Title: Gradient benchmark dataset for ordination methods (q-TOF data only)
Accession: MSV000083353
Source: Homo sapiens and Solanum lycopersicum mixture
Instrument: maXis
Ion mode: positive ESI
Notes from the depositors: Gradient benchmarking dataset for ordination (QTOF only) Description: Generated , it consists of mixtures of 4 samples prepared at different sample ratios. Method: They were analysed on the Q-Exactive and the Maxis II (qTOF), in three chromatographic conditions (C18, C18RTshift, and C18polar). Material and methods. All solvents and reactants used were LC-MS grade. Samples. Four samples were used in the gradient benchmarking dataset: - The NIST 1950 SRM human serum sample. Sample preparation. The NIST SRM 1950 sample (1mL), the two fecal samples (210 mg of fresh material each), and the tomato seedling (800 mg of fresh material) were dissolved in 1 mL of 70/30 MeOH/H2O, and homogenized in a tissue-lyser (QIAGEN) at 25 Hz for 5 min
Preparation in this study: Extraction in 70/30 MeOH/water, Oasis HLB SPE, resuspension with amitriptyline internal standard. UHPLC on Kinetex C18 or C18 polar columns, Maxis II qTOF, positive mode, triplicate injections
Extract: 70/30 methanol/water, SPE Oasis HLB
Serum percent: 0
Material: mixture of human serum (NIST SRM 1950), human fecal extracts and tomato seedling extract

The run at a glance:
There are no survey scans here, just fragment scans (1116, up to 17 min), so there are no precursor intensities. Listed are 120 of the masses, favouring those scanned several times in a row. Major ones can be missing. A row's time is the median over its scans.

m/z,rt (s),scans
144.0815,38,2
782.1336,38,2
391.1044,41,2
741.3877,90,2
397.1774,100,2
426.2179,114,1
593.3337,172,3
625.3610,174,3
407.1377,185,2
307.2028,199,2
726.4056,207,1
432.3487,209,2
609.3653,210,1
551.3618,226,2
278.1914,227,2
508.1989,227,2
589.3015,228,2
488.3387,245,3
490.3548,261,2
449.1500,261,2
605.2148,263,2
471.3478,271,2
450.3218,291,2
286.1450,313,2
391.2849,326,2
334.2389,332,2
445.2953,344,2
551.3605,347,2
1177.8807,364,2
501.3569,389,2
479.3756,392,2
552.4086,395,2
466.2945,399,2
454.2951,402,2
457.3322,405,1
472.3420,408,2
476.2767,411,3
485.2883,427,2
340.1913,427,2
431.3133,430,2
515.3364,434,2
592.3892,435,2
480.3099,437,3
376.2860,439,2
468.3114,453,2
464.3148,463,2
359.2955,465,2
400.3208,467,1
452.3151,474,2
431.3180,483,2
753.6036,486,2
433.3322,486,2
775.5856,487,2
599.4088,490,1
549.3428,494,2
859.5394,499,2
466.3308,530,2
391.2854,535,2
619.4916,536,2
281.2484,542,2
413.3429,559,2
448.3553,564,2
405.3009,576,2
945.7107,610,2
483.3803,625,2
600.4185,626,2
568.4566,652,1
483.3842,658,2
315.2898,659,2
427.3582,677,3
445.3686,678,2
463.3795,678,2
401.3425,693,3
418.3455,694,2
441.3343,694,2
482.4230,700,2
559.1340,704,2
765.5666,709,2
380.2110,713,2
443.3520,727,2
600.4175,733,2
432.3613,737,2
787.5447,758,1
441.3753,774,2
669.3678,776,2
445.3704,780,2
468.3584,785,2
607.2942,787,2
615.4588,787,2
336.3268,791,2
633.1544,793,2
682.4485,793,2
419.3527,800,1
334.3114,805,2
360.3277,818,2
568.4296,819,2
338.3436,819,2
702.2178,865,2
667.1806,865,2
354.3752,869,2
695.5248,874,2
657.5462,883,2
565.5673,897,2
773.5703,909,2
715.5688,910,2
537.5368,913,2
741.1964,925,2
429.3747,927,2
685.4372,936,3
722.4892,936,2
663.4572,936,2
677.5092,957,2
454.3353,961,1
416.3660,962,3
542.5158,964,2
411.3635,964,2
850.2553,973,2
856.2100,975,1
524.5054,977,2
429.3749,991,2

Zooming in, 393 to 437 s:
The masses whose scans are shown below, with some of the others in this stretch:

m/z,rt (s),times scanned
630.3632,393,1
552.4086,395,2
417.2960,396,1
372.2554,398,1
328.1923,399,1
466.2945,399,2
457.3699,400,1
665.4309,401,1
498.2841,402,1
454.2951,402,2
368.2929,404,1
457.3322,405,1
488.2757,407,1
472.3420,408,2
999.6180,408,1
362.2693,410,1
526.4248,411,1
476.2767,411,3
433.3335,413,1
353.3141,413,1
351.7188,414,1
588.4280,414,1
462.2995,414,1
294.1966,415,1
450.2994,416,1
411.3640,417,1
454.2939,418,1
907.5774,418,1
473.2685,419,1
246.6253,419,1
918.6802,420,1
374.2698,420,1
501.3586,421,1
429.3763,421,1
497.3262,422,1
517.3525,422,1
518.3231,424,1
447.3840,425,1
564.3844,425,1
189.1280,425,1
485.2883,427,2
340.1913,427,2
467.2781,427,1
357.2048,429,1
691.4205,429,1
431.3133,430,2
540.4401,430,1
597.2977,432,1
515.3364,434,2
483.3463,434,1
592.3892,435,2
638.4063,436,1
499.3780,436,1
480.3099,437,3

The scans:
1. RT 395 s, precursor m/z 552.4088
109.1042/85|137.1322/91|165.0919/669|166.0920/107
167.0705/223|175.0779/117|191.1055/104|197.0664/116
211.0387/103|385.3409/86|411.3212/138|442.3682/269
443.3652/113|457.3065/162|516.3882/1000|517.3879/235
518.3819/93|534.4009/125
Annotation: Losses from the precursor: 2 H2O to 516.3882. Small ions: 165.0919 C10H13O2+, 137.1322 C10H17+.

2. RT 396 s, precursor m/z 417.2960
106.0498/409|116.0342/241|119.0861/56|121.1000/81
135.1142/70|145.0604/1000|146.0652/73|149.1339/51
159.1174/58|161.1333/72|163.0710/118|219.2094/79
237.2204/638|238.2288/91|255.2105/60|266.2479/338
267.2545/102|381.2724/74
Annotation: Ion C21H41N2O6+, likely [M+H]+ of C21H40N2O6; structure open. Likely class: Carboxylic acids and derivatives.
Possible structures for C21H40N2O6 [M+H]+ (probability): CCCCCCCCCCCCCC(O)CC(=O)NCC(=O)NC(CO)C(=O)O (in silico): 0.18; CC(C)CCCCCCCCCCC(O)CC(=O)NCC(=O)NC(CO)C(=O)O (in silico): 0.04; not listed: 0.78
Peak formulas, by exact mass: 106.0498 C3H8NO3+; 116.0342 C4H6NO3+; 119.0861 C9H11+; 145.0604 C5H9N2O3+; 159.1174 C12H15+; 161.1333 C12H17+; 163.0710 C5H11N2O4+; 237.2204 C16H29O+ (loss of C5H12N2O5); 255.2105 C19H27+; 266.2479 C17H32NO+ (loss of C4H9NO5)

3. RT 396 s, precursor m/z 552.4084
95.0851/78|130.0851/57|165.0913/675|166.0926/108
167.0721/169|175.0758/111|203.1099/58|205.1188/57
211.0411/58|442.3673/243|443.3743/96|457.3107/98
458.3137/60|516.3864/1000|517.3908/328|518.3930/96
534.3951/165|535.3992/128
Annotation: Losses from the precursor: 2 H2O to 516.3864. Small ions: 95.0851 C7H11+.

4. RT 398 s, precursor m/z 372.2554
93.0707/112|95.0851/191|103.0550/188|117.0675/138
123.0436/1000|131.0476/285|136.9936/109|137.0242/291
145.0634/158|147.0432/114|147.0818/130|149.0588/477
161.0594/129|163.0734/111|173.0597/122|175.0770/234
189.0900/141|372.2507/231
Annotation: Tentative composition C23H34NO3+. A better scan would help confirm this.
Peak formulas, by exact mass: 93.0707 C7H9+; 95.0851 C7H11+; 103.0550 C8H7+; 123.0436 C7H7O2+; 137.0242 C7H5O3+; 161.0594 C10H9O2+; 173.0597 C11H9O2+ (loss of C12H25NO); 372.2507 C23H34NO3+ (precursor)

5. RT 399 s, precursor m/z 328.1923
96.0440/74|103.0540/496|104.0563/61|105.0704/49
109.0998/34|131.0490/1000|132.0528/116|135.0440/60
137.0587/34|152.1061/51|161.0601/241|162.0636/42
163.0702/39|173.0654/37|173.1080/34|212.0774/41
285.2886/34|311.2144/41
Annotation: Ion formula C20H26NO3+; adduct and structure open. Likely class: Benzodioxoles.
Peak formulas, by exact mass: 96.0440 C5H6NO+; 103.0540 C8H7+; 105.0704 C8H9+; 131.0490 C9H7O+ (loss of C11H19NO2); 135.0440 C8H7O2+ (loss of C12H19NO); 161.0601 C10H9O2+ (loss of C10H17NO)

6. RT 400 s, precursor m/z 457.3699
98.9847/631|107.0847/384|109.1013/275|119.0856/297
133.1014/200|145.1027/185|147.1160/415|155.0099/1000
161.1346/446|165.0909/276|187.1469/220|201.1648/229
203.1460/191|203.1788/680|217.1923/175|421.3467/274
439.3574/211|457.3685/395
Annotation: Ion formula C30H49O3+; adduct and structure open. A better scan would help confirm this.

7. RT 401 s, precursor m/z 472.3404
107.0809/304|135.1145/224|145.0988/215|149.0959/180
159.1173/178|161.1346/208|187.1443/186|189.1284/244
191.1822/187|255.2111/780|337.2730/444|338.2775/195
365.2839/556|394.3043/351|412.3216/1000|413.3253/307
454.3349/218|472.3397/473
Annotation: Tentative composition C27H47NNaO4+. Likely class: Steroids and steroid derivatives.
Peak formulas, by exact mass: 149.0959 C10H13O+; 159.1173 C12H15+; 189.1284 C13H17O+; 255.2111 C19H27+; 472.3397 C27H47NNaO4+ (precursor)

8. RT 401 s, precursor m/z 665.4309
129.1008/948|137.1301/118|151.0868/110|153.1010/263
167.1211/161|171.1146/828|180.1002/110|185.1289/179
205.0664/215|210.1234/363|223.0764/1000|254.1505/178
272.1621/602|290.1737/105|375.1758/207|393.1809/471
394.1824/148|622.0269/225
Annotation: No annotation.

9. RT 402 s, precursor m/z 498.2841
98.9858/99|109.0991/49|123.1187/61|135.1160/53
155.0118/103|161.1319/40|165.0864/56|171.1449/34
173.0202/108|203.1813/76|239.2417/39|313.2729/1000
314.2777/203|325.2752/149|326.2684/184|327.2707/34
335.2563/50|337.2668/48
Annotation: Likely the lipid LPS 16:0 (C22H44NO9P, [M+H]+). A better scan would help confirm this.
Peak formulas, by exact mass: 161.1319 C12H17+; 313.2729 C19H37O3+ (loss of C3H8NO6P); 325.2752 C20H37O3+ (loss of C2H8NO6P); 326.2684 C19H36NO3+ (loss of C3H9O6P)

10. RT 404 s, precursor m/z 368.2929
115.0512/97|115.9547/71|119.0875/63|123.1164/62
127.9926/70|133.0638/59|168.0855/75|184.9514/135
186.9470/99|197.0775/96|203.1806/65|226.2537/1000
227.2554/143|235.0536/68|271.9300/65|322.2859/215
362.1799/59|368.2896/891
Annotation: Losses from the precursor: CH2O2 to 322.2859. Small ions: 123.1164 C9H15+. Ranked ion formulas (unconfirmed): C20H38N3O3+, score 0.14.

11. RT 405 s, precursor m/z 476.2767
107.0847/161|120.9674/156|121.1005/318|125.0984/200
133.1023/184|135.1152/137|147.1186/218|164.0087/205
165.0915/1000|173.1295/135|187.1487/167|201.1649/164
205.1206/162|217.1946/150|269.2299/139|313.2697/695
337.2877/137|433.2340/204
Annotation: A weak lead: LPE 16:0, C21H44NO7P, [M+Na]+. This ion alone may not settle the call.
Peak formulas, by exact mass: 121.1005 C9H13+; 133.1023 C10H13+; 164.0087 C2H8NNaO4P+; 165.0915 C10H13O2+; 187.1487 C14H19+; 201.1649 C15H21+; 217.1946 C16H25+; 337.2877 C18H42O3P+ (loss of C3H2NNaO4); 433.2340 C19H39NaO7P+ (loss of C2H5N)

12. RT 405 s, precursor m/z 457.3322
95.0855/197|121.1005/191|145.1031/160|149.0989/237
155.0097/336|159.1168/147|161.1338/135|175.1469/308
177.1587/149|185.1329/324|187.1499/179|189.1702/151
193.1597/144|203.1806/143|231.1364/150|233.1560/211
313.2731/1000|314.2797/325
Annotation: Small ions: 159.1168 C12H15+, 121.1005 C9H13+, 95.0855 C7H11+.

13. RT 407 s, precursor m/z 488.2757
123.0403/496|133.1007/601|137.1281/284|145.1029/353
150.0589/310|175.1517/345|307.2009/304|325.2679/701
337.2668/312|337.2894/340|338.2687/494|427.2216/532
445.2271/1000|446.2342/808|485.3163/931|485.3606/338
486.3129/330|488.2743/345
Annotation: Ion formula C22H44NNaO7P+; adduct and structure open. This ion alone may not settle the call.

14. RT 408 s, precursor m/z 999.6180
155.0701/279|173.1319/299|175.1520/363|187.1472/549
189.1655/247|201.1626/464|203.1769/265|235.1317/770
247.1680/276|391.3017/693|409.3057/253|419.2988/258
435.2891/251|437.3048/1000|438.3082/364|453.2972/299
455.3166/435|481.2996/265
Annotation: No annotation.

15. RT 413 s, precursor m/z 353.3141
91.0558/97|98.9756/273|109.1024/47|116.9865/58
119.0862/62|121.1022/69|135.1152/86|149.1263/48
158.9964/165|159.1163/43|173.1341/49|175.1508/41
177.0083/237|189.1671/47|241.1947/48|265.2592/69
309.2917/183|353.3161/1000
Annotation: Small ions: 121.1022 C9H13+, 119.0862 C9H11+.

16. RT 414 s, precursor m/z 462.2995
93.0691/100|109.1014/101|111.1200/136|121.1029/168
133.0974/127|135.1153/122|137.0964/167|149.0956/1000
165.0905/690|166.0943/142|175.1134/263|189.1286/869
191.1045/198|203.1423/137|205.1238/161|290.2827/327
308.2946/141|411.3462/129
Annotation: Small ions: 133.0974 C5H13N2O2+, 109.1014 C8H13+, 93.0691 C7H9+.

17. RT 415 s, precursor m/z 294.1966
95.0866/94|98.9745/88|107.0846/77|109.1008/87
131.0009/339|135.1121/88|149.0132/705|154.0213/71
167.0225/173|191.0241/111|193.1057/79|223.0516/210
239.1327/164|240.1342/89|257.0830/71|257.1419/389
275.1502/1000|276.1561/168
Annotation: Small ions: 135.1121 C5H15N2O2+, 109.1008 C8H13+, 95.0866 C7H11+.

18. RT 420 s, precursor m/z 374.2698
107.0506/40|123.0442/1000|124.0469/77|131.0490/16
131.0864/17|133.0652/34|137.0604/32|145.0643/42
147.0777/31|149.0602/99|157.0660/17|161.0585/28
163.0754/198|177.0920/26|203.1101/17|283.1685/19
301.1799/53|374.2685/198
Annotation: Ion formula C23H36NO3+; adduct and structure open. Likely class: Phenols.
Peak formulas, by exact mass: 123.0442 C7H7O2+; 145.0643 C10H9O+; 149.0602 C9H9O2+; 163.0754 C10H11O2+; 301.1799 C19H25O3+ (loss of C4H11N); 374.2685 C23H36NO3+ (precursor)

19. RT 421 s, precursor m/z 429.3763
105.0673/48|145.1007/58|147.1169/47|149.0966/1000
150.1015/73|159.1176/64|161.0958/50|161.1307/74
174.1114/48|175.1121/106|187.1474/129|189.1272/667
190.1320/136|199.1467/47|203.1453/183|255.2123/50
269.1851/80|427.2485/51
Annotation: Tentative composition C29H49O2+. A better scan would help confirm this.
Peak formulas, by exact mass: 145.1007 C11H13+; 147.1169 C11H15+; 149.0966 C10H13O+; 159.1176 C12H15+; 161.0958 C11H13O+; 175.1121 C12H15O+; 187.1474 C14H19+; 189.1272 C13H17O+; 255.2123 C19H27+ (loss of C10H22O2)

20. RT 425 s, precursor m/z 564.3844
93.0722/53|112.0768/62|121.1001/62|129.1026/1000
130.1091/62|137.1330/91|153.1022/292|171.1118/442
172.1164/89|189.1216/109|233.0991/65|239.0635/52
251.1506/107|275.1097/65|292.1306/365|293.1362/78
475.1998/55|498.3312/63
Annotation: Small ions: 137.1330 C10H17+, 129.1026 C6H13N2O+, 112.0768 C6H10NO+.

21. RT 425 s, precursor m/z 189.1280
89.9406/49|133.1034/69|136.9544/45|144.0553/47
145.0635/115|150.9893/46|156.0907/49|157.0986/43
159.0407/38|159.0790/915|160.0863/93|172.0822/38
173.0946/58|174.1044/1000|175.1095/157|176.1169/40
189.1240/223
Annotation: Tentative composition C13H17O+. This spectrum alone may not be enough to confirm it.

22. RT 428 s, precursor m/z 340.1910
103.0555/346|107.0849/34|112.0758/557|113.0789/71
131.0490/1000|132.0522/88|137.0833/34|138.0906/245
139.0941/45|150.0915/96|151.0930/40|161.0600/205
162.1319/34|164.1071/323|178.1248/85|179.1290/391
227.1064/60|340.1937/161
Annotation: Ion formula C21H26NO3+; adduct and structure open. Likely class: Benzodioxoles.
Peak formulas, by exact mass: 112.0758 C6H10NO+; 131.0490 C9H7O+; 138.0906 C8H12NO+; 150.0915 C9H12NO+ (loss of C12H14O2); 161.0600 C10H9O2+ (loss of C11H17NO); 164.1071 C10H14NO+ (loss of C11H12O2); 227.1064 C15H15O2+ (loss of C6H11NO); 340.1937 C21H26NO3+ (precursor)

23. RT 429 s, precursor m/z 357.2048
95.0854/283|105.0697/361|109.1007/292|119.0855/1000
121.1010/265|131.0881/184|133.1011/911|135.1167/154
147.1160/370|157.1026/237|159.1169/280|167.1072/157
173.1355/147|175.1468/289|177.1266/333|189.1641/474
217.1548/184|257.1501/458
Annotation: Ion C20H30NaO4+, likely [M+Na]+ of C20H30O4; structure open.
Possible structures for C20H30O4 [M+Na]+ (probability): Crispanone, CC=C(C)C(=O)OC1C=C(C)CCC2(O)C(C(C)C)CC(=O)C12C: 0.17; Lapidine, CC=C(C)C(=O)OC1CC(C)=CC(=O)C2(C)CCC(O)(C(C)C)C12: 0.09; not listed: 0.74
Peak formulas, by exact mass: 95.0854 C7H11+; 105.0697 C8H9+; 109.1007 C8H13+; 119.0855 C9H11+; 121.1010 C9H13+; 133.1011 C10H13+; 135.1167 C10H15+; 159.1169 C12H15+ (loss of C8H15NaO4); 167.1072 C10H15O2+ (loss of C10H15NaO2); 189.1641 C14H21+ (loss of C6H9NaO4)

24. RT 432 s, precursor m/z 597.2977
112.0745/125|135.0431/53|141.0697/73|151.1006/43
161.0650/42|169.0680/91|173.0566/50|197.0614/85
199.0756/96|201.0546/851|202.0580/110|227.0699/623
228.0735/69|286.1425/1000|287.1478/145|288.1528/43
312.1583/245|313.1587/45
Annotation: Ion formula C36H41N2O6+; adduct and structure open. Likely class: Benzodioxoles.
Peak formulas, by exact mass: 141.0697 C11H9+; 173.0566 C6H9N2O4+; 199.0756 C13H11O2+; 201.0546 C12H9O3+; 227.0699 C14H11O3+; 286.1425 C14H22O6+•; 312.1583 C19H22NO3+

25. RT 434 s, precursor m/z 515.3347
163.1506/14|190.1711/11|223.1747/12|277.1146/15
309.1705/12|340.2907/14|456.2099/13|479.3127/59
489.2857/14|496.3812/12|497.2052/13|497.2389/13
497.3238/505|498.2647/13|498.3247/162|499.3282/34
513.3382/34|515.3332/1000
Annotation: Ion C29H48NaO6+, likely [M+Na]+ of C29H48O6; structure open. Likely class: Prenol lipids. This ion alone may not settle the call.
Peak formulas, by exact mass: 497.3238 C29H46NaO5+ (loss of H2O); 515.3332 C29H48NaO6+ (precursor)

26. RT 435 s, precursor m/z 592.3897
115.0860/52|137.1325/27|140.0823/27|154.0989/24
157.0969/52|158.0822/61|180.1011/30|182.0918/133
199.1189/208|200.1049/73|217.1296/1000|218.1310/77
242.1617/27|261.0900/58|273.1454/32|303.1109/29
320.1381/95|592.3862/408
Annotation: Small ions: 158.0822 C7H12NO3+, 115.0860 C5H11N2O+.

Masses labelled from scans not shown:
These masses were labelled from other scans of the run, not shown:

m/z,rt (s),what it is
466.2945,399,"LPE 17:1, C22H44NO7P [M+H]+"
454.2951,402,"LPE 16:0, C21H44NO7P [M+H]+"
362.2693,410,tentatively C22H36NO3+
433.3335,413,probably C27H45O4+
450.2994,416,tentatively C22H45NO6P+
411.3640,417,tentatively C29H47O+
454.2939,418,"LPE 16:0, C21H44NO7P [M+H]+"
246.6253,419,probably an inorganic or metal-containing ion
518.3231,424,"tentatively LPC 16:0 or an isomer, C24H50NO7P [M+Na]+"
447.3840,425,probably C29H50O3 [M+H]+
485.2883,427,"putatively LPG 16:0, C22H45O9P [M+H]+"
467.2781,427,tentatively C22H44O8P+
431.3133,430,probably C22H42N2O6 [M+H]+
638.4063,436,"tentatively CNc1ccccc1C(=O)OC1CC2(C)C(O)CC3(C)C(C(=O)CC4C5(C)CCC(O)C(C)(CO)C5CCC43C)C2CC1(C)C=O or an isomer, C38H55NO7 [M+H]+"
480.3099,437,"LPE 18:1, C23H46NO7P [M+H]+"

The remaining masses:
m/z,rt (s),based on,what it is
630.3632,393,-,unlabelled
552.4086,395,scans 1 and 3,unlabelled
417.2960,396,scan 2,probably C21H40N2O6 [M+H]+
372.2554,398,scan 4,tentatively C23H34NO3+
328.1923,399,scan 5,C20H26NO3+
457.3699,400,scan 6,probably C30H49O3+
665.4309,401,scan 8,unlabelled
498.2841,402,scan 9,"likely LPS 16:0, C22H44NO9P [M+H]+"
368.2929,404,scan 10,unlabelled
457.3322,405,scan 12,unlabelled
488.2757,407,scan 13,probably C22H44NNaO7P+
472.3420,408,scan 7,tentatively C27H47NNaO4+
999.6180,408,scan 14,unlabelled
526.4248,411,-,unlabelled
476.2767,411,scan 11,"tentatively LPE 16:0, C21H44NO7P [M+Na]+"
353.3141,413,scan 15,unlabelled
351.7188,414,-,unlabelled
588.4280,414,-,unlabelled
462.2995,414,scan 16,unlabelled
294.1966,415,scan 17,unlabelled
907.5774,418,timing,probably [2M+H]+ of the molecule that gives 454.2939 (LPE 16:0)
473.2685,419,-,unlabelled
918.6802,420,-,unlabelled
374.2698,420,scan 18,C23H36NO3+
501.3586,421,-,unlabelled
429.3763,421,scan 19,tentatively C29H49O2+
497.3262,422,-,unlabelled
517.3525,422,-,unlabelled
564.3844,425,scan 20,unlabelled
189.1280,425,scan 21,tentatively C13H17O+
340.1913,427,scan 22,C21H26NO3+
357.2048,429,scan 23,probably C20H30O4 [M+Na]+
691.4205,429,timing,probably [2M+Na]+ of the molecule that gives 357.2048 (C20H30O4)
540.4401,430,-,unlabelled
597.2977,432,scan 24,C36H41N2O6+
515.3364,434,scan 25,probably C29H48O6 [M+Na]+
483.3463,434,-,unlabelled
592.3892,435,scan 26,unlabelled
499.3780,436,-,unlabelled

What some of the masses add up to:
- At 418 s, 2 masses probably come from one molecule, LPE 16:0 (C21H44NO7P): 454.2939 [M+H]+ and 907.5774 [2M+H]+.
- At 429 s, 2 masses probably come from one molecule, C20H30O4: 357.2048 [M+Na]+ and 691.4205 [2M+Na]+.